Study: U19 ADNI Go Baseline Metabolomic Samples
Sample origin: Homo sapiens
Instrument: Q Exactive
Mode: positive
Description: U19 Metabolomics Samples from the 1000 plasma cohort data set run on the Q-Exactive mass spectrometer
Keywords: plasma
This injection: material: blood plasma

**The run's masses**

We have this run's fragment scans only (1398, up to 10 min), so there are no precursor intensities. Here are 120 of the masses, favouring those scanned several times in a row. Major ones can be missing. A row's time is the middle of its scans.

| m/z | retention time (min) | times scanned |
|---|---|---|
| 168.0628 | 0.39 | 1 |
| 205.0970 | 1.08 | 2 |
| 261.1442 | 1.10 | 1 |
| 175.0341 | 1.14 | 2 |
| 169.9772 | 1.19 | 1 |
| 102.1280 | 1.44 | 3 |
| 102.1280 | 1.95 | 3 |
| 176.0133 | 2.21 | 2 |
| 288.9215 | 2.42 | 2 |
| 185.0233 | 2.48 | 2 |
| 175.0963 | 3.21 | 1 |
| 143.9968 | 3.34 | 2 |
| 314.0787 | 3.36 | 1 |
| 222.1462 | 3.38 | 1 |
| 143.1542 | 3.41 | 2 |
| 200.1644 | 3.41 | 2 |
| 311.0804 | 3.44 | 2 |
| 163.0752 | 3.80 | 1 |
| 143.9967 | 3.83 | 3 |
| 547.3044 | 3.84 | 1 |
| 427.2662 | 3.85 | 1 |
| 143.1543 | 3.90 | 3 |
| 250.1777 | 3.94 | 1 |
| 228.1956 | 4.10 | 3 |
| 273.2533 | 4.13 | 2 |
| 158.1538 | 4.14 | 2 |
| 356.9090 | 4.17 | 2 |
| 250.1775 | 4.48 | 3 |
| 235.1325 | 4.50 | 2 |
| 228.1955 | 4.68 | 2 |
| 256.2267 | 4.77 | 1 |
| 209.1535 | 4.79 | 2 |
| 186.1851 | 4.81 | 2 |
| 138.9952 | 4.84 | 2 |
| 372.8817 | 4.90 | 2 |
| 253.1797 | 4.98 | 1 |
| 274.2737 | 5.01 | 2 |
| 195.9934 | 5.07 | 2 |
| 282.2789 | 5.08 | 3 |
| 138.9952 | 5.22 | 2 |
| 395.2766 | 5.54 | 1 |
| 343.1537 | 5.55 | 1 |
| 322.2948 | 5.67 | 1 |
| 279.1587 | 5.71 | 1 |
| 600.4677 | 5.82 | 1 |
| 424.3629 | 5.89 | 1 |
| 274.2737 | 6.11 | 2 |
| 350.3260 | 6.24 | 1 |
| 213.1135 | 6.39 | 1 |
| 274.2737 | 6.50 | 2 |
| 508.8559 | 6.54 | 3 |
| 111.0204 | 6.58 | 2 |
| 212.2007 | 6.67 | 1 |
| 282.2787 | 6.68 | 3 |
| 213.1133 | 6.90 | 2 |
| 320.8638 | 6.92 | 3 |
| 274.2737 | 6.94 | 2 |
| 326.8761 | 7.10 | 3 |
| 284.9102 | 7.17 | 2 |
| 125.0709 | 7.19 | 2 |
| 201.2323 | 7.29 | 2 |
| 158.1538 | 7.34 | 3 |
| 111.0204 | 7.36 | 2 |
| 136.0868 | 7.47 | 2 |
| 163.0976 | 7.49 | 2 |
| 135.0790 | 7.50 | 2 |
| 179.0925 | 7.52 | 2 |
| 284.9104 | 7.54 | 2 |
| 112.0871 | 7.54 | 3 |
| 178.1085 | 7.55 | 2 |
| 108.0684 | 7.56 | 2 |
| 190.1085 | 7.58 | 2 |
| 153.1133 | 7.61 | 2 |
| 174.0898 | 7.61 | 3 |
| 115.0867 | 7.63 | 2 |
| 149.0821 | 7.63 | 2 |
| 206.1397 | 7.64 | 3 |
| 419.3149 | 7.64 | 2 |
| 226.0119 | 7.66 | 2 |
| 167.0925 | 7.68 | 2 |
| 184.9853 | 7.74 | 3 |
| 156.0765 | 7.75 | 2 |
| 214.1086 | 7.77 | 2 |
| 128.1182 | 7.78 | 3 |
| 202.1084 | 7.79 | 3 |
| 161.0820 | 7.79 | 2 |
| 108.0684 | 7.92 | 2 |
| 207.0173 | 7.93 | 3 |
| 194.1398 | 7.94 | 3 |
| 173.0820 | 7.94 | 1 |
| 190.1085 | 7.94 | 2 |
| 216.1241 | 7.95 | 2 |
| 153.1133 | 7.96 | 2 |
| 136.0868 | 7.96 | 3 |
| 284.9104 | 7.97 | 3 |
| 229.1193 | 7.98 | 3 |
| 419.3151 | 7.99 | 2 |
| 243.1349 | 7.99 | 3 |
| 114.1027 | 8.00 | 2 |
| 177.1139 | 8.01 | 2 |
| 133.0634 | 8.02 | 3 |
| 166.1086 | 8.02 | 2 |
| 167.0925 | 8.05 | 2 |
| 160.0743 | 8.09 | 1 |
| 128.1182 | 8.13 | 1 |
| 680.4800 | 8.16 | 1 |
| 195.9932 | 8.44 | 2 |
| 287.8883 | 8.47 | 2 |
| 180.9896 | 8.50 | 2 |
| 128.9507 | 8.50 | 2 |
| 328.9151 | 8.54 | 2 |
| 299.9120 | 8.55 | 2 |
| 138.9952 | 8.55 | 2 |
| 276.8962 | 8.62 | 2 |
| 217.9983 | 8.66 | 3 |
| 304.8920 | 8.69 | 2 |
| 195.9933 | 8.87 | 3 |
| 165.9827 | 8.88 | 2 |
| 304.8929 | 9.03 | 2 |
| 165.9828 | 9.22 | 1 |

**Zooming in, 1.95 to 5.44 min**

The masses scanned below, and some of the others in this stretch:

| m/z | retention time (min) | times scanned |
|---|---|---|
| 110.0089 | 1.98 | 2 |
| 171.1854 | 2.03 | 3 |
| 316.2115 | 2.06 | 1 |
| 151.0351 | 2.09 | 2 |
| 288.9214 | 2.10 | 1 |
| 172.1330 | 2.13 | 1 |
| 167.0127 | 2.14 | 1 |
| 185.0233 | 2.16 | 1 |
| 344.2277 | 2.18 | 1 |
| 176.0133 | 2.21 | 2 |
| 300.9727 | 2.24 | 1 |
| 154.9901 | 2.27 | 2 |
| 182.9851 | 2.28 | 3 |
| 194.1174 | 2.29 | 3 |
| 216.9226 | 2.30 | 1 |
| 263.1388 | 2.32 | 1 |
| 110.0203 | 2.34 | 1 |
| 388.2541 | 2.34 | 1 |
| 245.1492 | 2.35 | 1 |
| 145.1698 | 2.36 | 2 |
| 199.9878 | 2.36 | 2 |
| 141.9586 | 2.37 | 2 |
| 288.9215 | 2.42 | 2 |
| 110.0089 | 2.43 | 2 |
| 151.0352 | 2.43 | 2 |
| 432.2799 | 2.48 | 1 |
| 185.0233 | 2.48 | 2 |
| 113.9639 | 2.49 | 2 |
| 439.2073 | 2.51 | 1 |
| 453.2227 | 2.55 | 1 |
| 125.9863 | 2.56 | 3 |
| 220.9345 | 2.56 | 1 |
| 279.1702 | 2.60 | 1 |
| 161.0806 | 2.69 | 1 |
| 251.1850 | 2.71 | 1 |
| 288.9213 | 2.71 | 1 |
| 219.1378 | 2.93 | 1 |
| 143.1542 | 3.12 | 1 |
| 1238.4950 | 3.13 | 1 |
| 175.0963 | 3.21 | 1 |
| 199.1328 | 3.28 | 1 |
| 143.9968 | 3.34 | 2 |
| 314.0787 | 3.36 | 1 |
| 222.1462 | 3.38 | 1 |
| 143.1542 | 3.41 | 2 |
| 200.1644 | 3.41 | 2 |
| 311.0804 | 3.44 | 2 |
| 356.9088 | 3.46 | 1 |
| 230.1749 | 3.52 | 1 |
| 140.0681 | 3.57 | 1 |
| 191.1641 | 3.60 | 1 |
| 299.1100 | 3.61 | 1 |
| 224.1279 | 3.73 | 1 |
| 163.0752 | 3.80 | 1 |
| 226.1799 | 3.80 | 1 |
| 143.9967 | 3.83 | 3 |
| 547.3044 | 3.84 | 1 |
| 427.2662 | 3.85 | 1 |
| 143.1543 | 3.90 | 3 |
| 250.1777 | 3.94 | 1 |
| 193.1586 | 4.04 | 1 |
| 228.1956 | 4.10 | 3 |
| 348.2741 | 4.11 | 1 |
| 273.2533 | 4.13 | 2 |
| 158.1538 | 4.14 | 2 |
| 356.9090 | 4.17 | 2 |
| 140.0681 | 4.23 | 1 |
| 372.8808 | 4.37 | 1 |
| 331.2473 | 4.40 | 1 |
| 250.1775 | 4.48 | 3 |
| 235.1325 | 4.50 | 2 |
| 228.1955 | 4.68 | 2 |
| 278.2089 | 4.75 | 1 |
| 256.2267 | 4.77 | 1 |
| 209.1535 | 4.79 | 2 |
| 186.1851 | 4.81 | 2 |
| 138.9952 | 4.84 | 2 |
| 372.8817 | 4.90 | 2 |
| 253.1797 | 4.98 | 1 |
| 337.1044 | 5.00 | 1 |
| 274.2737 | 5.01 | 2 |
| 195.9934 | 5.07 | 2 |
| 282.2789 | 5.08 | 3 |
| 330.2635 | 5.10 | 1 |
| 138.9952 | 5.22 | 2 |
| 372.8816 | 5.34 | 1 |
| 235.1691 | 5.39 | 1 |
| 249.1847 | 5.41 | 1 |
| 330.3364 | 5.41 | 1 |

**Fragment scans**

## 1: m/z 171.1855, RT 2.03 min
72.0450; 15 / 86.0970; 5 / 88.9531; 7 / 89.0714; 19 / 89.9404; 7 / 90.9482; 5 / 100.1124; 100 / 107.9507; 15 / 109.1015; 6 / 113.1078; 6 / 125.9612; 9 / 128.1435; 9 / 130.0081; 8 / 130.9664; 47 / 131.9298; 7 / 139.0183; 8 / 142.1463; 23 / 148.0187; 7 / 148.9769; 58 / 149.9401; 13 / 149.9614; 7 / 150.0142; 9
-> The ion is C10H23N2+. A better scan would help confirm this. Much of the strong signal is not assigned to this ion.

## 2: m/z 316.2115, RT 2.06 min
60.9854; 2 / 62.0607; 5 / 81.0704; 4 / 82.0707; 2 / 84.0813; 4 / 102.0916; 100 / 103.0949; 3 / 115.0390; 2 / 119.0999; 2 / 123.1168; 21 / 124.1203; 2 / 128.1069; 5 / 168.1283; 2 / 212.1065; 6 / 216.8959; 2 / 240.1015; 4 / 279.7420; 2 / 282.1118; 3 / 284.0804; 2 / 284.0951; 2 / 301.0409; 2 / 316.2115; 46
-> C16H30NO5+; most likely C16H29NO5 as [M+H]+. No structure assigned. Confidence 0.89. Class: Fatty Acyls.
Annotated peaks:
316.2115 = C16H30NO5+ (precursor)
128.1069 = C7H14NO+ (C9H16O4 lost)
123.1168 = C9H15+ (C7H15NO5 lost)
102.0916 = C5H12NO+
84.0813 = C5H10N+
81.0704 = C6H9+
62.0607 = C2H8NO+
Chance of each structure for C16H29NO5 [M+H]+:
COC(=O)CCC(=O)OCCN1C(C)(C)CC(O)CC1(C)C, p=0.11
CC1(C)CC(OC(=O)CCCC(=O)O)CC(C)(C)N1CCO (in silico), p=0.03
COC(=O)CCC(=O)OC1CC(C)(C)N(CCO)C(C)(C)C1 (in silico), p=0.03
something else, p=0.83

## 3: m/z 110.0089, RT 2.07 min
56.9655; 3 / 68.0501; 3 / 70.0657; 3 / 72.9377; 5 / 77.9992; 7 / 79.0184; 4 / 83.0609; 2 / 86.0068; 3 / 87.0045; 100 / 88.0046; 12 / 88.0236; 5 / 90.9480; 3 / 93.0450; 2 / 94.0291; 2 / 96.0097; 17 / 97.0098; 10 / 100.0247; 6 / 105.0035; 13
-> Reads as magnesium adduct ion (MgC3H4NO2+). Confidence 0.94.

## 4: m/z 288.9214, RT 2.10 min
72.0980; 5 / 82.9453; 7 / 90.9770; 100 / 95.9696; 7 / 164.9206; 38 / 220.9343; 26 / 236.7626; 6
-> Reads as inorganic or metal-containing ion. Confidence 0.80.

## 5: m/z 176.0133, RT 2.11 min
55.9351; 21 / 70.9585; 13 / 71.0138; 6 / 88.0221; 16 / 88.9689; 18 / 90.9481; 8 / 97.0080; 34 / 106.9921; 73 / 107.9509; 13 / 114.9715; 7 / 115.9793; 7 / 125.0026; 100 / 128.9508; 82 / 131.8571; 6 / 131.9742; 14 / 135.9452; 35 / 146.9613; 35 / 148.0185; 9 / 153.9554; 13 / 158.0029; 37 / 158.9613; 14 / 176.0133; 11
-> Reads as inorganic or metal-containing ion. A better scan would help confirm this. Confidence 0.78.

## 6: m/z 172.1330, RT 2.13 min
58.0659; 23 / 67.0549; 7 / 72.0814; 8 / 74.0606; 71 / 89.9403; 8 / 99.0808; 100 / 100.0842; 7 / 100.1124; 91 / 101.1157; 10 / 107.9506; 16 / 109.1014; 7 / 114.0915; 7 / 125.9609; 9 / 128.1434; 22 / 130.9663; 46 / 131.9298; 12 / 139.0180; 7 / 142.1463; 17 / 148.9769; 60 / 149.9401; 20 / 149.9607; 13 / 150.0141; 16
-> C9H18NO2+; most likely C9H17NO2 as [M+H]+. No structure assigned. Confidence 0.84.
Annotated peaks:
128.1434 = C8H18N+ (CO2 lost)
114.0915 = C6H12NO+ (C3H6O lost)
109.1014 = C8H13+ (CH5NO2 lost)
100.1124 = C6H14N+ (C3H4O2 lost)
99.0808 = C6H11O+ (C3H7NO lost)
74.0606 = C3H8NO+ (C6H10O lost)
72.0814 = C4H10N+ (C5H8O2 lost)
67.0549 = C5H7+ (C4H11NO2 lost)
58.0659 = C3H8N+ (C6H10O2 lost)

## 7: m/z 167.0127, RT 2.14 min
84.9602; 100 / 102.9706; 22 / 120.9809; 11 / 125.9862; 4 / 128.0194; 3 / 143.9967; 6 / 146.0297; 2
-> Reads as inorganic or metal-containing ion. Confidence 0.80.

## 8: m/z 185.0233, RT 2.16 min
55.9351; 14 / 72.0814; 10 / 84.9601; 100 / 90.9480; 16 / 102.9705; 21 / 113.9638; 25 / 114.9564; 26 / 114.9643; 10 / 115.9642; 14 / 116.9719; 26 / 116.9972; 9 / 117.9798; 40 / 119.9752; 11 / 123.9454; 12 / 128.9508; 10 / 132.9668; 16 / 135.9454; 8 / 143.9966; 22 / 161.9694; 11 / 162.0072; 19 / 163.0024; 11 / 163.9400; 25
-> Reads as inorganic or metal-containing ion. Confidence 0.80.

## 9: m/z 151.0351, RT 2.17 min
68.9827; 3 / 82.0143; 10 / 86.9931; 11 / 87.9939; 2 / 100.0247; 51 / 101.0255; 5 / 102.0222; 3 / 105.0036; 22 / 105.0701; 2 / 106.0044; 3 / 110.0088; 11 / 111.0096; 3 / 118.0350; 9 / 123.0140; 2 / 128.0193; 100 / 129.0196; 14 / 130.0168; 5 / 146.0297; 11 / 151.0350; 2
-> Reads as magnesium adduct ion (MgC5H7N2O2+). Confidence 0.79.

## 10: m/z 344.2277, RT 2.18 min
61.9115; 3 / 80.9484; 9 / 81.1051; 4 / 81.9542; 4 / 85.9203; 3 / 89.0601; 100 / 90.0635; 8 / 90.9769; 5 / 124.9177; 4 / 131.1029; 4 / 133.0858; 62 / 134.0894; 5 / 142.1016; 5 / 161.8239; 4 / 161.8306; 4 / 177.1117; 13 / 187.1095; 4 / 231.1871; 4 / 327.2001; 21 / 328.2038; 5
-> Tentatively heptaethylene glycol, OCCOCCOCCOCCOCCOCCOCCO (C14H30O8, [M+NH4]+). Another ion of the same compound would help confirm this. Confidence 0.58.
Annotated peaks:
177.1117 = C8H17O4+
133.0858 = C6H13O3+
89.0601 = C4H9O2+

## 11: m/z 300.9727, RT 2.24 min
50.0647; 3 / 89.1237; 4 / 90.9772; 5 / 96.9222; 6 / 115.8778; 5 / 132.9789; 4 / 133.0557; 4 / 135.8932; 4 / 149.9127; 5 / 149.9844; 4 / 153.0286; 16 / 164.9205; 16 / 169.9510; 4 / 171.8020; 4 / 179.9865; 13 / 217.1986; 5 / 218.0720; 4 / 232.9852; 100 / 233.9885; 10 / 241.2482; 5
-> Reads as inorganic or metal-containing ion. Confidence 0.80.

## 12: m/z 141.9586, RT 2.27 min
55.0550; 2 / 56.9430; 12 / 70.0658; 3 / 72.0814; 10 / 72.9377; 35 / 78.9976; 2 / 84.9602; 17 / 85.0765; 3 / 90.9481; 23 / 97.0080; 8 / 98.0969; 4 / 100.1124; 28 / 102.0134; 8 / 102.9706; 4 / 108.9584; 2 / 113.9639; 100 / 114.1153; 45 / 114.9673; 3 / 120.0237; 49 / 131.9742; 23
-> Reads as inorganic or metal-containing ion. Confidence 0.80.

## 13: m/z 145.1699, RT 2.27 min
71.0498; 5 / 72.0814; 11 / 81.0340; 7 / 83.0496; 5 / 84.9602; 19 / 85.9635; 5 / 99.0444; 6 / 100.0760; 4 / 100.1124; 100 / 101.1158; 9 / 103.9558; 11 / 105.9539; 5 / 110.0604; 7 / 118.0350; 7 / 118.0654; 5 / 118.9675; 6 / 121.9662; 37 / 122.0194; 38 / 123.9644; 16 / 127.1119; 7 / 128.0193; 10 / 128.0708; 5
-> C8H21N2+; most likely C8H20N2 as [M+H]+. No structure assigned. Much of the strong signal is not assigned to this ion.

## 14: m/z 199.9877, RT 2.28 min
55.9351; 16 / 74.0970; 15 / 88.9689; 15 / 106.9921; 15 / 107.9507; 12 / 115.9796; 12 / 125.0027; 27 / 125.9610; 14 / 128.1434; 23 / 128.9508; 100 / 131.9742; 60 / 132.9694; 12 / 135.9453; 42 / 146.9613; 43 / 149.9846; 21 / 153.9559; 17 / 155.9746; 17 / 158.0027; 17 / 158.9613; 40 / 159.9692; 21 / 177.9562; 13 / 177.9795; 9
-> Reads as inorganic or metal-containing ion. Confidence 0.80.

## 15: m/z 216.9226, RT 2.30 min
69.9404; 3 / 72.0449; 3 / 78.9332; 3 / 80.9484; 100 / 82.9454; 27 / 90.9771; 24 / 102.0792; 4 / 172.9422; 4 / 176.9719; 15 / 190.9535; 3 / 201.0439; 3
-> Reads as salt cluster ion (C2O2ClF3Na3+). Confidence 0.97.

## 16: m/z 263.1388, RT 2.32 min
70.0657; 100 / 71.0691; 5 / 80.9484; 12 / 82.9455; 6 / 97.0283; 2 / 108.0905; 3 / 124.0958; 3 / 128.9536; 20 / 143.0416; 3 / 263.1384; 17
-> [M+H]+ of C14H18N2O3; probably Prolylyphenylalanine, O=C(O)C(Cc1ccccc1)NC(=O)C1CCCN1 or a near isomer. Confidence 0.76. Class: Carboxylic acids and derivatives.
Annotated peaks:
263.1384 = C14H19N2O3+ (precursor)
70.0657 = C4H8N+ (C10H11NO3 lost)

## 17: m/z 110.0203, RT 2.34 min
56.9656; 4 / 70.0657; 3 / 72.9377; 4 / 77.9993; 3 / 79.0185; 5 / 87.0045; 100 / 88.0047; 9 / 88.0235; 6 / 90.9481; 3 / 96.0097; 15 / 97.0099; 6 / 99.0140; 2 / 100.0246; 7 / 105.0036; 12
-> Reads as inorganic or metal-containing ion. Confidence 0.91.

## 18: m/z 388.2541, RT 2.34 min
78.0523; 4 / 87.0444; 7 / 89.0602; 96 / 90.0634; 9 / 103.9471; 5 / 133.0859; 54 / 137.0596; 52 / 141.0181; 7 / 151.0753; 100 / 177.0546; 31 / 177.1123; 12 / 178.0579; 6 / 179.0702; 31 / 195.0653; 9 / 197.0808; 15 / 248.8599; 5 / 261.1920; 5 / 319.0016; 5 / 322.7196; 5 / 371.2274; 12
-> Tentatively Octaethylene glycol, OCCOCCOCCOCCOCCOCCOCCOCCO (C16H34O9, [M+NH4]+). A better scan would help confirm this. Confidence 0.66.
Annotated peaks:
371.2274 = C16H35O9+ (NH3 lost)
197.0808 = C10H13O4+
195.0653 = C10H11O4+
179.0702 = C10H11O3+
177.1123 = C8H17O4+
177.0546 = C10H9O3+
151.0753 = C9H11O2+
141.0181 = C6H5O4+
137.0596 = C8H9O2+
133.0859 = C6H13O3+
89.0602 = C4H9O2+
87.0444 = C4H7O2+
Chance of each structure for C16H34O9 [M+NH4]+:
Octaethylene glycol, OCCOCCOCCOCCOCCOCCOCCOCCO, p=0.66
something else, p=0.34

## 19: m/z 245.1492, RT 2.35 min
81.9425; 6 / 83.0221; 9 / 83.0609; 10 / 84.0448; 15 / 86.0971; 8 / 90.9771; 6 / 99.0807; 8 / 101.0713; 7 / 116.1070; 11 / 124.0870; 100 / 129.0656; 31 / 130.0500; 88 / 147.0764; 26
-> Tentatively hexanoylglutamine, CCCCCC(=O)NC(CCC(N)=O)C(=O)O (C11H20N2O4, [M+H]+). Confidence 0.55.
Annotated peaks:
147.0764 = C5H11N2O3+ (C6H10O lost)
130.0500 = C5H8NO3+ (C6H13NO lost)
129.0656 = C5H9N2O2+ (C6H12O2 lost)
116.1070 = C6H14NO+ (C5H7NO3 lost)
101.0713 = C4H9N2O+ (C7H12O3 lost)
99.0807 = C6H11O+ (C5H10N2O3 lost)
86.0971 = C5H12N+ (C6H9NO4 lost)
84.0448 = C4H6NO+ (C7H15NO3 lost)
83.0609 = C4H7N2+ (C7H14O4 lost)
Chance of each structure for C11H20N2O4 [M+H]+:
hexanoylglutamine, CCCCCC(=O)NC(CCC(N)=O)C(=O)O, p=0.55
isocaproylglutamine, CC(C)CCC(=O)NC(CCC(N)=O)C(=O)O, p=0.05
something else, p=0.40

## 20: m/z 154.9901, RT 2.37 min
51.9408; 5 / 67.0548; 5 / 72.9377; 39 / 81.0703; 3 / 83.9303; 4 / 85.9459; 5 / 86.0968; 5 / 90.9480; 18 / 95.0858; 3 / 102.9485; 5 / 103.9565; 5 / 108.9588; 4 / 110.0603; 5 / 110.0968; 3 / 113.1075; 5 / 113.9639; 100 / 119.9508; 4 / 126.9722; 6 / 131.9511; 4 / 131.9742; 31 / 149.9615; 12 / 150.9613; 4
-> Reads as inorganic or metal-containing ion. Confidence 0.80.

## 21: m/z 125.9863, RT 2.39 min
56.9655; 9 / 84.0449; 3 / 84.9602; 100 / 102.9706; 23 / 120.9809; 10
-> Reads as calcium adduct ion (CaC3H4NO2+). Confidence 0.65.

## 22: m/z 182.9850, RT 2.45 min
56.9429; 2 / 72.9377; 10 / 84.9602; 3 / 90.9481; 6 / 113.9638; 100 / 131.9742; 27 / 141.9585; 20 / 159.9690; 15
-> Reads as inorganic or metal-containing ion. Confidence 0.80.

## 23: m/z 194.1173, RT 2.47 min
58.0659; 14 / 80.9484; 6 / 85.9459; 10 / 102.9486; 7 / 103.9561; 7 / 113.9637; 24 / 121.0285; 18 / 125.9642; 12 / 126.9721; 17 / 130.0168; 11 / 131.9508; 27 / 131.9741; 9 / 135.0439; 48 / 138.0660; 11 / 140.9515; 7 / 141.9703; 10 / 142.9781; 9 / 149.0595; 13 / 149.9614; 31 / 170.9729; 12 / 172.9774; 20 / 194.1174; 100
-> The ion is C11H16NO2+. A better scan would help confirm this.

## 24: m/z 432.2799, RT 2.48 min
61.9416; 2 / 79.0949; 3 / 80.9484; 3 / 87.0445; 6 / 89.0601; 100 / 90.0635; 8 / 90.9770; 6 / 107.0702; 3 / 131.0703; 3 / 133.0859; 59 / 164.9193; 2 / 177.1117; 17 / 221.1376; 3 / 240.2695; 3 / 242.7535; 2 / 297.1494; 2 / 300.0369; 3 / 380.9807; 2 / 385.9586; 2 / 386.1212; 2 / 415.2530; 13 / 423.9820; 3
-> [M+NH4]+ of C18H38O10, probably Nonaethylene glycol, OCCOCCOCCOCCOCCOCCOCCOCCOCCO. Confidence 0.86. Class: Organooxygen compounds.
Annotated peaks:
415.2530 = C18H39O10+ (NH3 lost)
177.1117 = C8H17O4+ from *CCOCCOCCOCCO
133.0859 = C6H13O3+ from *CCOCCOCCO
89.0601 = C4H9O2+ from *CCOCCO
87.0445 = C4H7O2+
Chance of each structure for C18H38O10 [M+NH4]+:
Nonaethylene glycol, OCCOCCOCCOCCOCCOCCOCCOCCOCCO, p=0.86
something else, p=0.14

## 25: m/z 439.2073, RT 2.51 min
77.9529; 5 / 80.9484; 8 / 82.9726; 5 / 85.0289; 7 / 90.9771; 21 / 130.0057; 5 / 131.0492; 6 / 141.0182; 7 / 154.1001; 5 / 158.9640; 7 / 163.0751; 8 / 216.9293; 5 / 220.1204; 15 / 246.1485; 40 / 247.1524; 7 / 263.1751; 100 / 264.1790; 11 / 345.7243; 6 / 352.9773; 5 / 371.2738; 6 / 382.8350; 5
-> Precursor loses C6H8O6 to 263.1751. Small ions: 141.0182 C6H5O4+, 85.0289 C4H5O2+. Candidate ion formulas, none certain: C21H31N2O8+, score 0.18. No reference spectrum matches.

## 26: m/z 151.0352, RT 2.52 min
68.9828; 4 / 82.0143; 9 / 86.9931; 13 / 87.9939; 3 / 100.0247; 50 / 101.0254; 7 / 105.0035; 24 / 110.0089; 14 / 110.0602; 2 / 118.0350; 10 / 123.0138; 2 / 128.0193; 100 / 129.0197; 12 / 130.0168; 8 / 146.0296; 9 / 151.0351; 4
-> Reads as magnesium adduct ion (MgC5H7N2O2+). Confidence 0.79.

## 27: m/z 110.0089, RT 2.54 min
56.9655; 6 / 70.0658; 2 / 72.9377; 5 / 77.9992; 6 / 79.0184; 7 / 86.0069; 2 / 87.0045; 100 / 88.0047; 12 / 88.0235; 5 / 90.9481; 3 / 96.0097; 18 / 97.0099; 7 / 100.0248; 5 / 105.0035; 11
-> Reads as magnesium adduct ion (MgC3H4NO2+). Confidence 0.94.

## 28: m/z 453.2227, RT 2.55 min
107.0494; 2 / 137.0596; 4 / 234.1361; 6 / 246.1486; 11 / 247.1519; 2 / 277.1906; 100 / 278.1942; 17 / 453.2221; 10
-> C22H33N2O8+; most likely C22H32N2O8 as [M+H]+. No structure assigned. Confidence 0.79.
Annotated peaks:
453.2221 = C22H33N2O8+ (precursor)
277.1906 = C16H25N2O2+ (C6H8O6 lost)
246.1486 = C15H20NO2+
Chance of each structure for C22H32N2O8 [M+H]+:
CNCCCC(C#N)(c1ccc(OC2OC(C(=O)O)C(O)C(O)C2O)c(OC)c1)C(C)C (in silico), p=0.14
CNCCCC(C#N)(c1ccc(OC)c(OC2OC(C(=O)O)C(O)C(O)C2O)c1)C(C)C (in silico), p=0.03
something else, p=0.83

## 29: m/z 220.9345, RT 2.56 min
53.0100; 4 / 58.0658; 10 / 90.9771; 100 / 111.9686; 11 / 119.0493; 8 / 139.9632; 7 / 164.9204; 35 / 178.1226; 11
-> Reads as inorganic or metal-containing ion. Confidence 0.80.

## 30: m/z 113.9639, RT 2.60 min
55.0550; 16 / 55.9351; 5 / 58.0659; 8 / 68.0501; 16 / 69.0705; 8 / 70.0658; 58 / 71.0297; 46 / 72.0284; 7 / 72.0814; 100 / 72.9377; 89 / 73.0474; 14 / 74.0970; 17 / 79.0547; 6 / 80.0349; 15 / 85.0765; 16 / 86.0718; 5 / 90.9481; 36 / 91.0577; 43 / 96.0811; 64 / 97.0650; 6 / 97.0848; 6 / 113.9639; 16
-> No confident formula. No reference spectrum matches.

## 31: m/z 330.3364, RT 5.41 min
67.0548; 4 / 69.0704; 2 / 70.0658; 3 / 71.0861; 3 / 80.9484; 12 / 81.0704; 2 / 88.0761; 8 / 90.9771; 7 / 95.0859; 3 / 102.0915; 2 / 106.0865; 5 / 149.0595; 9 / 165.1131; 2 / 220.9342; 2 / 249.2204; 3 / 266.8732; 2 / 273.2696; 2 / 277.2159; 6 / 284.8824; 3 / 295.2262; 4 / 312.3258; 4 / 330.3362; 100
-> The ion is C20H44NO2+.

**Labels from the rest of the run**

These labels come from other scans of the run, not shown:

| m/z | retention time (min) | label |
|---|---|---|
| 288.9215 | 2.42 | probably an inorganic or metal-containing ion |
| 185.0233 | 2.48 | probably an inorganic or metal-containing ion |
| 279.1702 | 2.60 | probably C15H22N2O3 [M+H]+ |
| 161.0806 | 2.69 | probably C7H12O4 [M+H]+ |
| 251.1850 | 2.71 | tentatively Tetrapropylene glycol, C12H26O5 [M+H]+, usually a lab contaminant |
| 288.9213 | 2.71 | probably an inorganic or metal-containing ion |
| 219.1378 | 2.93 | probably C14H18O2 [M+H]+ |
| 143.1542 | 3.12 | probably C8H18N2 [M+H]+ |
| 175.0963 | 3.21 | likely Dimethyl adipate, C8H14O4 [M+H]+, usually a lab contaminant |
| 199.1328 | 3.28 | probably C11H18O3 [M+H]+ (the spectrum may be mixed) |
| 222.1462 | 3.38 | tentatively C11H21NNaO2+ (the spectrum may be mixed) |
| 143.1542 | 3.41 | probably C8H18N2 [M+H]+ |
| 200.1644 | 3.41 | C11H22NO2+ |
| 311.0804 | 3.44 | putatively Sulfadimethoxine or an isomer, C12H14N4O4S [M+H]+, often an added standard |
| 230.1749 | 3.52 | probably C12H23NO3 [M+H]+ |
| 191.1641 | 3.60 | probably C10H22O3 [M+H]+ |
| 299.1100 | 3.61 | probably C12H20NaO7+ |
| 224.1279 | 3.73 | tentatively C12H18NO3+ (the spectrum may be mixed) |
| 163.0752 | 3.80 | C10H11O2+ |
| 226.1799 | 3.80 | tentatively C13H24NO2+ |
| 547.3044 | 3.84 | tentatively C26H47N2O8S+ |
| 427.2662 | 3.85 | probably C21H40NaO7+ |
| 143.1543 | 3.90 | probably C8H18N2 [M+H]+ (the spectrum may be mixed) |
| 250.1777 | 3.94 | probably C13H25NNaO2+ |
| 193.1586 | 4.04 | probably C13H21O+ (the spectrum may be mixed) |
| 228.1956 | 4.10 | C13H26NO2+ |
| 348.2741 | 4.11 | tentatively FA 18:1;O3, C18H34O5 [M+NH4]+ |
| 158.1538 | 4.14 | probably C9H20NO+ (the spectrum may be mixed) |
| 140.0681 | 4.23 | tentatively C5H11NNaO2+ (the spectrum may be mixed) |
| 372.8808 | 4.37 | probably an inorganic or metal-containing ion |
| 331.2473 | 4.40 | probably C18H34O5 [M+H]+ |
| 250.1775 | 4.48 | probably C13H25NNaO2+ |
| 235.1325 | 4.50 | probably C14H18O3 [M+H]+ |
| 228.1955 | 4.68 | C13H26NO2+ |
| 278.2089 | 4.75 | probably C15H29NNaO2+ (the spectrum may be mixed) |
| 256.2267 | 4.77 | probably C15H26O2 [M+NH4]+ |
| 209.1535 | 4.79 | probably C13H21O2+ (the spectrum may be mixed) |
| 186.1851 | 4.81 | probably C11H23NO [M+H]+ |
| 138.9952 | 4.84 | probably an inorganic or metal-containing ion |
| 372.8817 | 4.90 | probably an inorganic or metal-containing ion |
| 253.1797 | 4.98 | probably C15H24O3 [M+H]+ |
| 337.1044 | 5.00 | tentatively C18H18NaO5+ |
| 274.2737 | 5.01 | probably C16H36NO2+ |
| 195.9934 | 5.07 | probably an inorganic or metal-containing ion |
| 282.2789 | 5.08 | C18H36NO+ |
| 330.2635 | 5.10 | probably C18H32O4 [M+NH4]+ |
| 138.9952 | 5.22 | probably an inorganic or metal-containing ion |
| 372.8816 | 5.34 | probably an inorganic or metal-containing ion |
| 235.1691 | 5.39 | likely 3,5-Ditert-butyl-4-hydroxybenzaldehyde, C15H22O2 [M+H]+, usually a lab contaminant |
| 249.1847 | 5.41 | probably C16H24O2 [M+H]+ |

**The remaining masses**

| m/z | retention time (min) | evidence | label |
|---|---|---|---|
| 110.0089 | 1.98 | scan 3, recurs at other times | probably a magnesium adduct ion (perhaps background, or a peak's tail) |
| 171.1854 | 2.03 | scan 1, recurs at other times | probably C10H23N2+ (the spectrum may be mixed) (perhaps background, or a peak's tail) |
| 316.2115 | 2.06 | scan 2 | probably C16H29NO5 [M+H]+ |
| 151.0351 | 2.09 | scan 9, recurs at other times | probably a magnesium adduct ion (perhaps background, or a peak's tail) |
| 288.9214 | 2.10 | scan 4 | probably an inorganic or metal-containing ion |
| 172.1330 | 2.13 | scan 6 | probably C9H17NO2 [M+H]+ |
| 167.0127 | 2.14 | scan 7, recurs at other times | probably an inorganic or metal-containing ion (perhaps background, or a peak's tail) |
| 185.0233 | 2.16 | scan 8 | probably an inorganic or metal-containing ion |
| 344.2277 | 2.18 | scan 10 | tentatively heptaethylene glycol, C14H30O8 [M+NH4]+, usually a lab contaminant |
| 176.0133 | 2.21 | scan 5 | probably an inorganic or metal-containing ion |
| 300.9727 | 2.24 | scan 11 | probably an inorganic or metal-containing ion |
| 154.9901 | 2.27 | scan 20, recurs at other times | probably an inorganic or metal-containing ion (perhaps background, or a peak's tail) |
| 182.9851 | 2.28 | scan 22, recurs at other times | probably an inorganic or metal-containing ion (perhaps background, or a peak's tail) |
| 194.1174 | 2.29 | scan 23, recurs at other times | probably C11H16NO2+ (perhaps background, or a peak's tail) |
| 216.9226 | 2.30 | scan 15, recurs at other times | probably a salt cluster ion (perhaps background, or a peak's tail) |
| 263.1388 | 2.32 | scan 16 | likely Prolylyphenylalanine or an isomer, C14H18N2O3 [M+H]+ |
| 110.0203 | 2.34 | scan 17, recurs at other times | probably an inorganic or metal-containing ion (perhaps background, or a peak's tail) |
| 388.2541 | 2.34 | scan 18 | tentatively Octaethylene glycol, C16H34O9 [M+NH4]+, usually a lab contaminant |
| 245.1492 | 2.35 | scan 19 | tentatively hexanoylglutamine, C11H20N2O4 [M+H]+ |
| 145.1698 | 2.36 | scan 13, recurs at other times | probably C8H20N2 [M+H]+ (the spectrum may be mixed) (perhaps background, or a peak's tail) |
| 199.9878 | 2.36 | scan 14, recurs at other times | probably an inorganic or metal-containing ion (perhaps background, or a peak's tail) |
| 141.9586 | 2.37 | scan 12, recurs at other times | probably an inorganic or metal-containing ion (perhaps background, or a peak's tail) |
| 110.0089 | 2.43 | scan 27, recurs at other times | probably a magnesium adduct ion (perhaps background, or a peak's tail) |
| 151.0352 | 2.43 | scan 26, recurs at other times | probably a magnesium adduct ion (perhaps background, or a peak's tail) |
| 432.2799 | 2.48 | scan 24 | likely Nonaethylene glycol, C18H38O10 [M+NH4]+, usually a lab contaminant |
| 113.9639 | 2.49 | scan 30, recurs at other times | unassigned (perhaps background, or a peak's tail) |
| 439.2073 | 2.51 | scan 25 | unassigned |
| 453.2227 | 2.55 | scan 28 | probably C22H32N2O8 [M+H]+ |
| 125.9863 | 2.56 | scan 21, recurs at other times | probably a calcium adduct ion (perhaps background, or a peak's tail) |
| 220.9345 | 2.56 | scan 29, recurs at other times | probably an inorganic or metal-containing ion (perhaps background, or a peak's tail) |
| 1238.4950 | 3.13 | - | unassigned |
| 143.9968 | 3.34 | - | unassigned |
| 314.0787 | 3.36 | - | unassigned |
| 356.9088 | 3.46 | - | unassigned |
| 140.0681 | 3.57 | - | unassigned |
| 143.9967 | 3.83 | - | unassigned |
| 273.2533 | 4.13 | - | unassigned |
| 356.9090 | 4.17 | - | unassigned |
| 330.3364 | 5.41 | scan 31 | probably C20H44NO2+ |